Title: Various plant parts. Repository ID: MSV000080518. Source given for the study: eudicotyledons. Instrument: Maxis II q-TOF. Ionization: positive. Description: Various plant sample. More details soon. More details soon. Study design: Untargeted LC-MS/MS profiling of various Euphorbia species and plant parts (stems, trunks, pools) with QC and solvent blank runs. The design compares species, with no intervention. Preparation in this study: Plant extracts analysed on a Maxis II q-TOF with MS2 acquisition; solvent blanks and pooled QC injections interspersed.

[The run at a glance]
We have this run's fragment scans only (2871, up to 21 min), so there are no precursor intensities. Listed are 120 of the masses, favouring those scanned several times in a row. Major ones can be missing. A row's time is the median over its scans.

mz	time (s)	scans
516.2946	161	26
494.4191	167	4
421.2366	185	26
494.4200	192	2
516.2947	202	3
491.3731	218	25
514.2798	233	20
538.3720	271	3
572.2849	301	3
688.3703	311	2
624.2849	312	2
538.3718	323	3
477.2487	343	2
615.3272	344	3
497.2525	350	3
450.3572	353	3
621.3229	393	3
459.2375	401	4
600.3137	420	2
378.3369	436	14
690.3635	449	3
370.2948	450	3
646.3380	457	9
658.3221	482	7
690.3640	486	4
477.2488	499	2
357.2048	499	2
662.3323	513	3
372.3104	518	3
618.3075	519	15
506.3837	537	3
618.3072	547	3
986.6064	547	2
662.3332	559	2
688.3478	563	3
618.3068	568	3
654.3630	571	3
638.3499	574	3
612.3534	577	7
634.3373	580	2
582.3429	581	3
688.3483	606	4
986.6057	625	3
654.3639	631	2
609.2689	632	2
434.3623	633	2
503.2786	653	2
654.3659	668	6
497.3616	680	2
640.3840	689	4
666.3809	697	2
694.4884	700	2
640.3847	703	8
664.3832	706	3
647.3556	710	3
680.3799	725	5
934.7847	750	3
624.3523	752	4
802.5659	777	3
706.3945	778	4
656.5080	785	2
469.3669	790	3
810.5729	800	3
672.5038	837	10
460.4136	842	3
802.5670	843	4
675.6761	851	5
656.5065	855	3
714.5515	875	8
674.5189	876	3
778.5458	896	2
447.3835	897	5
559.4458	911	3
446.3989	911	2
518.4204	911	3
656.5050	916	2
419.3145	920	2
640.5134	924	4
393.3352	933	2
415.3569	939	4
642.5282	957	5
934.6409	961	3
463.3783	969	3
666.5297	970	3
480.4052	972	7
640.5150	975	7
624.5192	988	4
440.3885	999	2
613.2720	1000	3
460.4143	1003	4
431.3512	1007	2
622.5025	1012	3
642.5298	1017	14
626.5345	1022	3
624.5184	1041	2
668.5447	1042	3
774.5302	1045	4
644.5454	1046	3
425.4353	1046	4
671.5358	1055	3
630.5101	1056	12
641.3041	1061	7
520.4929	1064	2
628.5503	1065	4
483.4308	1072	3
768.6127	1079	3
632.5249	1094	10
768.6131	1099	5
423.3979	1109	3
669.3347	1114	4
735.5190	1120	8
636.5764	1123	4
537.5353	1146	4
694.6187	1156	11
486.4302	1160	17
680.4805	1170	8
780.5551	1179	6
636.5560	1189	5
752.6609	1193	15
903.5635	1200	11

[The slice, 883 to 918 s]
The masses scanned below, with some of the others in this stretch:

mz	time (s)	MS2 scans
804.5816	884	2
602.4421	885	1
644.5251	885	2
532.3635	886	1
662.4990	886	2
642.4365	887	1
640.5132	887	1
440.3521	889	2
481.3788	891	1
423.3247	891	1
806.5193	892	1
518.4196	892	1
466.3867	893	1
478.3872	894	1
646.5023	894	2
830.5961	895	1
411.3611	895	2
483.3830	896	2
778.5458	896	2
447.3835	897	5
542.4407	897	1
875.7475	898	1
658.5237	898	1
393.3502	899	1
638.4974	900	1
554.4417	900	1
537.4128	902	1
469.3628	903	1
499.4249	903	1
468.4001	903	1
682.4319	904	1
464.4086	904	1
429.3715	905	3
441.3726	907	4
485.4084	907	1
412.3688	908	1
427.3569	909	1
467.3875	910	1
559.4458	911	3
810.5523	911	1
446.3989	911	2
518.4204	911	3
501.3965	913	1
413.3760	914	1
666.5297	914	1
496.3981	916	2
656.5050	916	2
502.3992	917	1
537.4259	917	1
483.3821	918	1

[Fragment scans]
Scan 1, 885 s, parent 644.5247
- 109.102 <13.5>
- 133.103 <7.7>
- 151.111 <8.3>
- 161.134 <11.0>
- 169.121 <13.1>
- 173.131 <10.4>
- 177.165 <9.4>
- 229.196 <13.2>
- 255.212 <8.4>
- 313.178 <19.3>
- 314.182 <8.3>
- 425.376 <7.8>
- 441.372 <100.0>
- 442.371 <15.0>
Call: C40H70NO5+; most likely C40H66O5 as [M+NH4]+. No structure assigned. A better scan would help confirm this.
Assigned peaks:
- 151.111 C10H15O+
- 169.121 C10H17O2+
- 313.178 C20H25O3+
- 425.376 C30H49O+
- 441.372 C30H49O2+

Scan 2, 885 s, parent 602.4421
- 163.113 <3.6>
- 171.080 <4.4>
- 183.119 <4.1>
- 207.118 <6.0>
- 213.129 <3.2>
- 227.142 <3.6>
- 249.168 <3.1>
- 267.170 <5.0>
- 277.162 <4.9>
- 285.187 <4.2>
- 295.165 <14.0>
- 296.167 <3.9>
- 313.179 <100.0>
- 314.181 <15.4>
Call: C36H60NO6+; most likely C36H56O6 as [M+NH4]+. No structure assigned.
Assigned peaks:
- 171.080 C12H11O+
- 277.162 C13H25O6+
- 313.179 C20H25O3+

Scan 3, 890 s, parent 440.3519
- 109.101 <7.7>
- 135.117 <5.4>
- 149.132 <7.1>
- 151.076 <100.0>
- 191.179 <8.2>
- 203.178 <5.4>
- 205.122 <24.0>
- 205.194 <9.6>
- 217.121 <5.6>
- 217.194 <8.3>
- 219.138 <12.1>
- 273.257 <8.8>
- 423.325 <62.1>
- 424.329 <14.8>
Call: Ion formula C29H46NO2+; adduct and structure open.
Assigned peaks:
- 109.101 C8H13+
- 135.117 C10H15+
- 149.132 C11H17+
- 151.076 C9H11O2+
- 191.179 C14H23+
- 203.178 C15H23+
- 205.122 C13H17O2+
- 205.194 C15H25+
- 217.121 C14H17O2+
- 217.194 C16H25+
- 219.138 C14H19O2+
- 273.257 C20H33+
- 423.325 C29H43O2+

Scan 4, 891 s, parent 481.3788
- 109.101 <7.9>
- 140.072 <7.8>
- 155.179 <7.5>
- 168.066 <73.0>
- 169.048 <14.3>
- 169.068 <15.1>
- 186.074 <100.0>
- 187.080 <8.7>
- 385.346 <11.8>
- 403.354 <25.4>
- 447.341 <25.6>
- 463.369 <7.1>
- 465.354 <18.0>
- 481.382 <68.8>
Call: Low-mass fragments fit 155.179 C11H23+, 109.101 C8H13+.

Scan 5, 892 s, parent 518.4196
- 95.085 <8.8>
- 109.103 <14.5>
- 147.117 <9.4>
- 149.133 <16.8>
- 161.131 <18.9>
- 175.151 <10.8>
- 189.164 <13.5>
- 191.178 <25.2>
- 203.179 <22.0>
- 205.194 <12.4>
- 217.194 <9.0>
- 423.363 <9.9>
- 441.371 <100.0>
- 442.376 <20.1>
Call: Level 3: related to the [M+NH4]+ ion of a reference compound, CC(=O)OC1CC(=O)C2(C)C(CCC3(C)C2CCC2C4(C)CCC(C(C)C)=C4CCC23C)C1(C)C, with +H2O (+18.0106 Da). That gives C32H56NO4+. Treat the relationship as a lead only.
Assigned peaks:
- 95.085 C7H11+
- 147.117 C11H15+
- 189.164 C14H21+
- 191.178 C14H23+
- 203.179 C15H23+
- 205.194 C15H25+
- 217.194 C16H25+
- 423.363 C30H47O+
- 441.371 C30H49O2+

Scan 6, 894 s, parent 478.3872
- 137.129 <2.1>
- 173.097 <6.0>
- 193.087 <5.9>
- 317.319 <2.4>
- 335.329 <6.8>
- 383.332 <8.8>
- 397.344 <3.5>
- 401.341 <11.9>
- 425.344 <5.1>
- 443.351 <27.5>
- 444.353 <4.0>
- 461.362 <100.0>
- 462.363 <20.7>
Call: C29H52NO4+; most likely C29H48O4 as [M+NH4]+. No structure assigned.
Assigned peaks:
- 335.329 C23H43O+
- 401.341 C27H45O2+
- 443.351 C29H47O3+
- 461.362 C29H49O4+

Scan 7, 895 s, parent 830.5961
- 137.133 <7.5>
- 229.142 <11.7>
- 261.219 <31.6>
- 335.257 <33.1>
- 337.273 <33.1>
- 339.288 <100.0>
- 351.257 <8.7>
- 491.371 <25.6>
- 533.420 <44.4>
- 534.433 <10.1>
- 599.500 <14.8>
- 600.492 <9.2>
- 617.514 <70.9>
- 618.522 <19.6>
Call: Low-mass fragments fit 137.133 C10H17+.

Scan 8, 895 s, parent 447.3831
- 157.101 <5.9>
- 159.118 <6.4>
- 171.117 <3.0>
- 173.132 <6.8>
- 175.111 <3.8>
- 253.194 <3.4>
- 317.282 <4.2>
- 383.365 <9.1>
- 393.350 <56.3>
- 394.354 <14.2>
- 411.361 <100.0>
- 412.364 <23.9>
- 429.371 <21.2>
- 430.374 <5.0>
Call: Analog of cholestan-6-oxo-3,5-diol (LMST01010126) (CC(C)CCCC(C)C1CCC2C3CC(=O)C4(O)CC(O)CCC4(C)C3CCC12C); mass difference +28.0313, +C2H4. So [M+H]+ of C29H50O3. Treat the relationship as a lead only.
Assigned peaks:
- 157.101 C12H13+
- 171.117 C13H15+
- 173.132 C13H17+
- 175.111 C12H15O+
- 383.365 C28H47+
- 393.350 C29H45+
- 411.361 C29H47O+
- 429.371 C29H49O2+

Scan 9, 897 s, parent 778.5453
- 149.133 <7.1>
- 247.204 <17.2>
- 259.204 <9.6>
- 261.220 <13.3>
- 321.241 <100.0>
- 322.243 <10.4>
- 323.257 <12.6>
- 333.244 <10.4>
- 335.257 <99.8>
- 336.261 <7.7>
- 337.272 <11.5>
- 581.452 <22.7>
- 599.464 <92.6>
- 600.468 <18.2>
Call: The fragments point to monogalactosyldiacylglycerol: MGDG 17:3_18:3, C44H72O10, [M+NH4]+.
Assigned peaks:
- 149.133 C11H17+
- 247.204 C17H27O+
- 259.204 C18H27O+
- 261.220 C18H29O+
- 321.241 C20H33O3+
- 323.257 C20H35O3+
- 333.244 C24H31N+•
- 335.257 C21H35O3+
- 337.272 C21H37O3+
- 581.452 C38H61O4+
- 599.464 C38H63O5+

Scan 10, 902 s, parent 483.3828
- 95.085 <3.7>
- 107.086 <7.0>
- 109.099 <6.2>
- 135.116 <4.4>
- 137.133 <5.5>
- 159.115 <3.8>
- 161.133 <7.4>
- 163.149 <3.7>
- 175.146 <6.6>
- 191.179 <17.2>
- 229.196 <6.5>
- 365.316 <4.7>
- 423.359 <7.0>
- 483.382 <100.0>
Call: Ion formula C32H51O3+; adduct and structure open.
Assigned peaks:
- 95.085 C7H11+
- 107.086 C8H11+
- 135.116 C10H15+
- 161.133 C12H17+
- 191.179 C14H23+
- 423.359 C30H47O+
- 483.382 precursor

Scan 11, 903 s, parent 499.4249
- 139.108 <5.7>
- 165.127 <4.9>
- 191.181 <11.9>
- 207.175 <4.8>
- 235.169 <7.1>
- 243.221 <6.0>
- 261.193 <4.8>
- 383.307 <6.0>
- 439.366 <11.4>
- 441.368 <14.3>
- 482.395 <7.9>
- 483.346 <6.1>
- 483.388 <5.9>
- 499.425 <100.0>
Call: Ion formula C32H55N2O2+; adduct and structure open. This ion alone may not settle the call.

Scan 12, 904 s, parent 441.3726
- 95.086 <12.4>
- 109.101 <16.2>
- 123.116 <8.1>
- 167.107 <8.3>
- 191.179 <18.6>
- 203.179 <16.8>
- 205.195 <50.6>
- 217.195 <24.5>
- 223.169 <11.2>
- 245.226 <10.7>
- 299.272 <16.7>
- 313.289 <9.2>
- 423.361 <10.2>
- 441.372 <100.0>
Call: Ion formula C30H49O2+; adduct and structure open.
Assigned peaks:
- 95.086 C7H11+
- 109.101 C8H13+
- 123.116 C9H15+
- 167.107 C10H15O2+
- 191.179 C14H23+
- 203.179 C15H23+
- 205.195 C15H25+
- 217.195 C16H25+
- 223.169 C14H23O2+
- 245.226 C18H29+
- 299.272 C22H35+
- 313.289 C23H37+
- 423.361 C30H47O+
- 441.372 precursor

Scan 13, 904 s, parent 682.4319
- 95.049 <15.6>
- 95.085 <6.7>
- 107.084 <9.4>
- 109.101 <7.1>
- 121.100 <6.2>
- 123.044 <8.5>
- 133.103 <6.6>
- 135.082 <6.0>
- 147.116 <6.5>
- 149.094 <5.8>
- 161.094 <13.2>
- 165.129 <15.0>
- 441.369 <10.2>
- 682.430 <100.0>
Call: Low-mass fragments fit 147.116 C11H15+, 123.044 C7H7O2+, 109.101 C8H13+, 107.084 C8H11+, 95.085 C7H11+, 95.049 C6H7O+.

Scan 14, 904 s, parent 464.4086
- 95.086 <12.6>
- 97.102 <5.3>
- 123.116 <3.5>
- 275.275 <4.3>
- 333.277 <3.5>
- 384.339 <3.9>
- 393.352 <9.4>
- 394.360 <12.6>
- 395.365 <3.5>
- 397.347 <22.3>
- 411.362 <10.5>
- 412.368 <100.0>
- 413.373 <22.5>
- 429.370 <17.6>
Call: C29H54NO3+; most likely C29H50O3 as [M+NH4]+. No structure assigned. Class: Steroids and steroid derivatives.
Assigned peaks:
- 393.352 C29H45+
- 394.360 C29H46+•
- 397.347 C28H45O+
- 411.362 C29H47O+
- 412.368 C29H48O+•
- 429.370 C29H49O2+

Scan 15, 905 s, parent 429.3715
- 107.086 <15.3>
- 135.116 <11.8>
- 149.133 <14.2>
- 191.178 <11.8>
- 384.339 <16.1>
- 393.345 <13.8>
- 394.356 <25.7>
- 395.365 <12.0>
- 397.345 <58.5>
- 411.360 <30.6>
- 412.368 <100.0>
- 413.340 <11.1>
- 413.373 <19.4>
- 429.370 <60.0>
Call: Ion formula C29H49O2+; adduct and structure open.
Assigned peaks:
- 135.116 C10H15+
- 149.133 C11H17+
- 191.178 C14H23+
- 384.339 C27H44O+•
- 394.356 C29H46+•
- 397.345 C28H45O+
- 411.360 C29H47O+
- 412.368 C29H48O+•
- 413.340 C28H45O2+
- 429.370 precursor

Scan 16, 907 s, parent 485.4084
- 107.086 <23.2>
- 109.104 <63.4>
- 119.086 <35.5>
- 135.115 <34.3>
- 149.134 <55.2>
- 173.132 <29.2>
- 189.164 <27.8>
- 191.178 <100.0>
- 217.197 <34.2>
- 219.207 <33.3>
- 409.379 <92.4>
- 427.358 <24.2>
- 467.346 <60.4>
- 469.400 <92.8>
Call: Low-mass fragments fit 173.132 C13H17+, 119.086 C9H11+.

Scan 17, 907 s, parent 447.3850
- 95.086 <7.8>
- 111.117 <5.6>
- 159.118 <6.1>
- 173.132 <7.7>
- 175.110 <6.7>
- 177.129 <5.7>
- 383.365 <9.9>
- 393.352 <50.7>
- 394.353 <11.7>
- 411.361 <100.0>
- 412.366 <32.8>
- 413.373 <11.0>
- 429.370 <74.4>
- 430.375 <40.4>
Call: C29H51O3+; most likely C29H50O3 as [M+H]+. No structure assigned.
Assigned peaks:
- 95.086 C7H11+
- 111.117 C8H15+
- 173.132 C13H17+
- 175.110 C12H15O+
- 383.365 C28H47+
- 393.352 C29H45+
- 411.361 C29H47O+
- 429.370 C29H49O2+

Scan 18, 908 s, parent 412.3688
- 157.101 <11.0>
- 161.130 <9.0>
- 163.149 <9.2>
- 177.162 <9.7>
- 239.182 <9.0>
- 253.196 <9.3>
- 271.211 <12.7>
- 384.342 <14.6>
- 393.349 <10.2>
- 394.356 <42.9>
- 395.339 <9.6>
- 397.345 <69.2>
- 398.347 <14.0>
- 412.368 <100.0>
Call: Low-mass fragments fit 157.101 C12H13+.

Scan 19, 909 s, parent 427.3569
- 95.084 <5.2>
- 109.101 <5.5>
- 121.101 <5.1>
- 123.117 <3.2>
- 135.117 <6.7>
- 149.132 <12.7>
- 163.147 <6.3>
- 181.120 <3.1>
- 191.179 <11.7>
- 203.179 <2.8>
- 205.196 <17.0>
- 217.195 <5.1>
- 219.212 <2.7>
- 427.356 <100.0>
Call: Ion formula C29H47O2+; adduct and structure open.
Assigned peaks:
- 95.084 C7H11+
- 109.101 C8H13+
- 123.117 C9H15+
- 135.117 C10H15+
- 149.132 C11H17+
- 163.147 C12H19+
- 191.179 C14H23+
- 203.179 C15H23+
- 205.196 C15H25+
- 217.195 C16H25+
- 427.356 precursor

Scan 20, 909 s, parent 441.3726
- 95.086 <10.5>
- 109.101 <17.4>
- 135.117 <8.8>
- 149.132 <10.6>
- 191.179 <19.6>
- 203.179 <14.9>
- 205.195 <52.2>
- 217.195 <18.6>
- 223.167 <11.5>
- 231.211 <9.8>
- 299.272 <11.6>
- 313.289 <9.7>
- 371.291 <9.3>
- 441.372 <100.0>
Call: Ion formula C30H49O2+; adduct and structure open.
Assigned peaks:
- 95.086 C7H11+
- 109.101 C8H13+
- 135.117 C10H15+
- 149.132 C11H17+
- 191.179 C14H23+
- 203.179 C15H23+
- 205.195 C15H25+
- 217.195 C16H25+
- 231.211 C17H27+
- 299.272 C22H35+
- 313.289 C23H37+
- 371.291 C25H39O2+
- 441.372 precursor

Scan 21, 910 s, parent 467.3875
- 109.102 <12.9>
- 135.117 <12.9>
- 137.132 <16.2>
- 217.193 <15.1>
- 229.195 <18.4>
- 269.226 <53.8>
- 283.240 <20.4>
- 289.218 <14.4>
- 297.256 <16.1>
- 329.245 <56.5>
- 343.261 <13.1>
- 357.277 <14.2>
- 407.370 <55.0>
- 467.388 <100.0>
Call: Ion formula C32H51O2+; adduct and structure open.
Assigned peaks:
- 109.102 C8H13+
- 135.117 C10H15+
- 137.132 C10H17+
- 229.195 C17H25+
- 269.226 C20H29+
- 283.240 C21H31+
- 297.256 C22H33+
- 329.245 C22H33O2+
- 343.261 C23H35O2+
- 357.277 C24H37O2+
- 467.388 precursor

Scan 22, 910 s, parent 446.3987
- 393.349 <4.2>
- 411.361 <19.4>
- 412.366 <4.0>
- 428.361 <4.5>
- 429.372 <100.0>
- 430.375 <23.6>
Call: Ion formula C29H52NO2+; adduct and structure open.
Assigned peaks:
- 393.349 C29H45+
- 411.361 C29H47O+
- 429.372 C29H49O2+

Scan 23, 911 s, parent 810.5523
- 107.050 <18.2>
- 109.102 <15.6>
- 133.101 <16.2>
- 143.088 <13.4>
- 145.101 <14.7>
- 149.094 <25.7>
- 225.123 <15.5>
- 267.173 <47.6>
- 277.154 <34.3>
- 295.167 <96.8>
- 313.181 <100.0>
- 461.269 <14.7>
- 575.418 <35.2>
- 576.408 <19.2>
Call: Low-mass fragments fit 145.101 C11H13+.

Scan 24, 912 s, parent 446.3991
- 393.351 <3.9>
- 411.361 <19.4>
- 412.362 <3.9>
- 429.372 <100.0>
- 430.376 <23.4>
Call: Ion formula C29H52NO2+; adduct and structure open.
Assigned peaks:
- 411.361 C29H47O+
- 429.372 C29H49O2+

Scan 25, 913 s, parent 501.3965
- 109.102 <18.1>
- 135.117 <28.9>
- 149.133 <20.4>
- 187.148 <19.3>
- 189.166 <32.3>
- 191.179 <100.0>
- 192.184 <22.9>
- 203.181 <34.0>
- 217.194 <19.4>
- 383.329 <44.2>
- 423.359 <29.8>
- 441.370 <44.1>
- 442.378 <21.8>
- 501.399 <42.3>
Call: Ion formula C32H53O4+; adduct and structure open.
Assigned peaks:
- 109.102 C8H13+
- 135.117 C10H15+
- 187.148 C14H19+
- 191.179 C14H23+
- 217.194 C16H25+
- 383.329 C27H43O+
- 423.359 C30H47O+
- 441.370 C30H49O2+
- 442.378 C30H50O2+•

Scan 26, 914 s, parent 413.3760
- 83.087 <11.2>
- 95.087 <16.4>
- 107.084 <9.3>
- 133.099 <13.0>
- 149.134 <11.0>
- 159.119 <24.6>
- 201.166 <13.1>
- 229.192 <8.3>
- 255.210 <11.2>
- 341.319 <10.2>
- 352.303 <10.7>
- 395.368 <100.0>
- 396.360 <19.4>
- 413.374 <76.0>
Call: Ion formula C29H49O+; adduct and structure open.
Assigned peaks:
- 107.084 C8H11+
- 255.210 C19H27+
- 341.319 C25H41+
- 395.368 C29H47+
- 413.374 precursor

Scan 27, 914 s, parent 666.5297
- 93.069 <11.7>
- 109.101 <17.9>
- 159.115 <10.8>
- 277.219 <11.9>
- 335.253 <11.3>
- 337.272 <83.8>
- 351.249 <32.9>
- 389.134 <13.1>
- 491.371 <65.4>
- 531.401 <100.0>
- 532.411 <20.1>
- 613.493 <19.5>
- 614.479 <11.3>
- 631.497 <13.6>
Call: Tentative composition C39H72NO7+.
Assigned peaks:
- 93.069 C7H9+
- 109.101 C8H13+
- 337.272 C21H37O3+
- 351.249 C21H35O4+
- 491.371 C30H51O5+
- 532.411 C33H56O5+•
- 614.479 C38H64NO5+

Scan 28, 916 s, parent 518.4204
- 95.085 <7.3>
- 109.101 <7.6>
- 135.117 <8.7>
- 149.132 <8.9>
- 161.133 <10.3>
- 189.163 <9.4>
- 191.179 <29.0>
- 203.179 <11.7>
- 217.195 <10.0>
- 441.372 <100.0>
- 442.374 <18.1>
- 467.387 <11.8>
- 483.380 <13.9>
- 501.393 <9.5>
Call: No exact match. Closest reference: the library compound, CC(=O)OC1CC(=O)C2(C)C(CCC3(C)C2CCC2C4(C)CCC(C(C)C)=C4CCC23C)C1(C)C ([M+NH4]+ 500.4098), shifted by +18.0106 (+H2O). Ion formula C32H56NO4+. The scaffold is a hypothesis.
Assigned peaks:
- 95.085 C7H11+
- 109.101 C8H13+
- 135.117 C10H15+
- 149.132 C11H17+
- 161.133 C12H17+
- 189.163 C14H21+
- 191.179 C14H23+
- 203.179 C15H23+
- 217.195 C16H25+
- 441.372 C30H49O2+

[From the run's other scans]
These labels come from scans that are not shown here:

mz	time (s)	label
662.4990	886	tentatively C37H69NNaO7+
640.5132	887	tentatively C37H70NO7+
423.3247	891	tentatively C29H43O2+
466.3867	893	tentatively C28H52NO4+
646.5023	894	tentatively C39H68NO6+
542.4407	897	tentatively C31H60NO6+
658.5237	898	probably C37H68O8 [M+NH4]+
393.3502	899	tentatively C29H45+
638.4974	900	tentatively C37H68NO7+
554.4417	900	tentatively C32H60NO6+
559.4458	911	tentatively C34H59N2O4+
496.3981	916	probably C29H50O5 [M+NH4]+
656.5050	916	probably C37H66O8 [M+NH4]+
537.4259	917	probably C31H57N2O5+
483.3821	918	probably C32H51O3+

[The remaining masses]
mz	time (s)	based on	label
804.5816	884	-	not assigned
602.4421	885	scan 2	probably C36H56O6 [M+NH4]+
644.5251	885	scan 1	probably C40H66O5 [M+NH4]+
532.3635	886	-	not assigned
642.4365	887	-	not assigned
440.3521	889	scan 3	C29H46NO2+
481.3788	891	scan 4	not assigned
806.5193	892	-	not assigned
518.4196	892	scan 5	C32H56NO4+
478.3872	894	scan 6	probably C29H48O4 [M+NH4]+
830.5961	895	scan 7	not assigned
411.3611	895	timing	probably [M+H-2H2O]+ of the molecule that gives 447.3835 (C29H50O3)
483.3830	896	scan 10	C32H51O3+
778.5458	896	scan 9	MGDG 17:3_18:3, C44H72O10 [M+NH4]+
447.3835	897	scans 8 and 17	probably C29H50O3 [M+H]+
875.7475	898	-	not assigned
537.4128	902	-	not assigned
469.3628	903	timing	probably [M+Na]+ of the molecule that gives 464.4086 (C29H50O3)
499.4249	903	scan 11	probably C32H55N2O2+
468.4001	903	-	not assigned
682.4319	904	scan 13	not assigned
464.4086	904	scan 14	probably C29H50O3 [M+NH4]+
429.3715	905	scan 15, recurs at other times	C29H49O2+ (perhaps background, or a peak's tail)
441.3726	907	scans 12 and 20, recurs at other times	C30H49O2+ (perhaps background, or a peak's tail)
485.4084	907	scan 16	not assigned
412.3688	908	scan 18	not assigned
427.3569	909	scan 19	C29H47O2+
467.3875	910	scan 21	C32H51O2+
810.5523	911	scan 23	not assigned
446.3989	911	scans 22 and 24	C29H52NO2+
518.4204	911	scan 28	C32H56NO4+
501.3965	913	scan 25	C32H53O4+
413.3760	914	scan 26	C29H49O+
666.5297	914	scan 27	tentatively C39H72NO7+
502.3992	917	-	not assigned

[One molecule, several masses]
- At 897 s, 2 masses probably come from one molecule, C29H50O3: 447.3835 [M+H]+ and 411.3611 [M+H-2H2O]+.
- At 904 s, 2 masses probably come from one molecule, C29H50O3: 464.4086 [M+NH4]+ and 469.3628 [M+Na]+.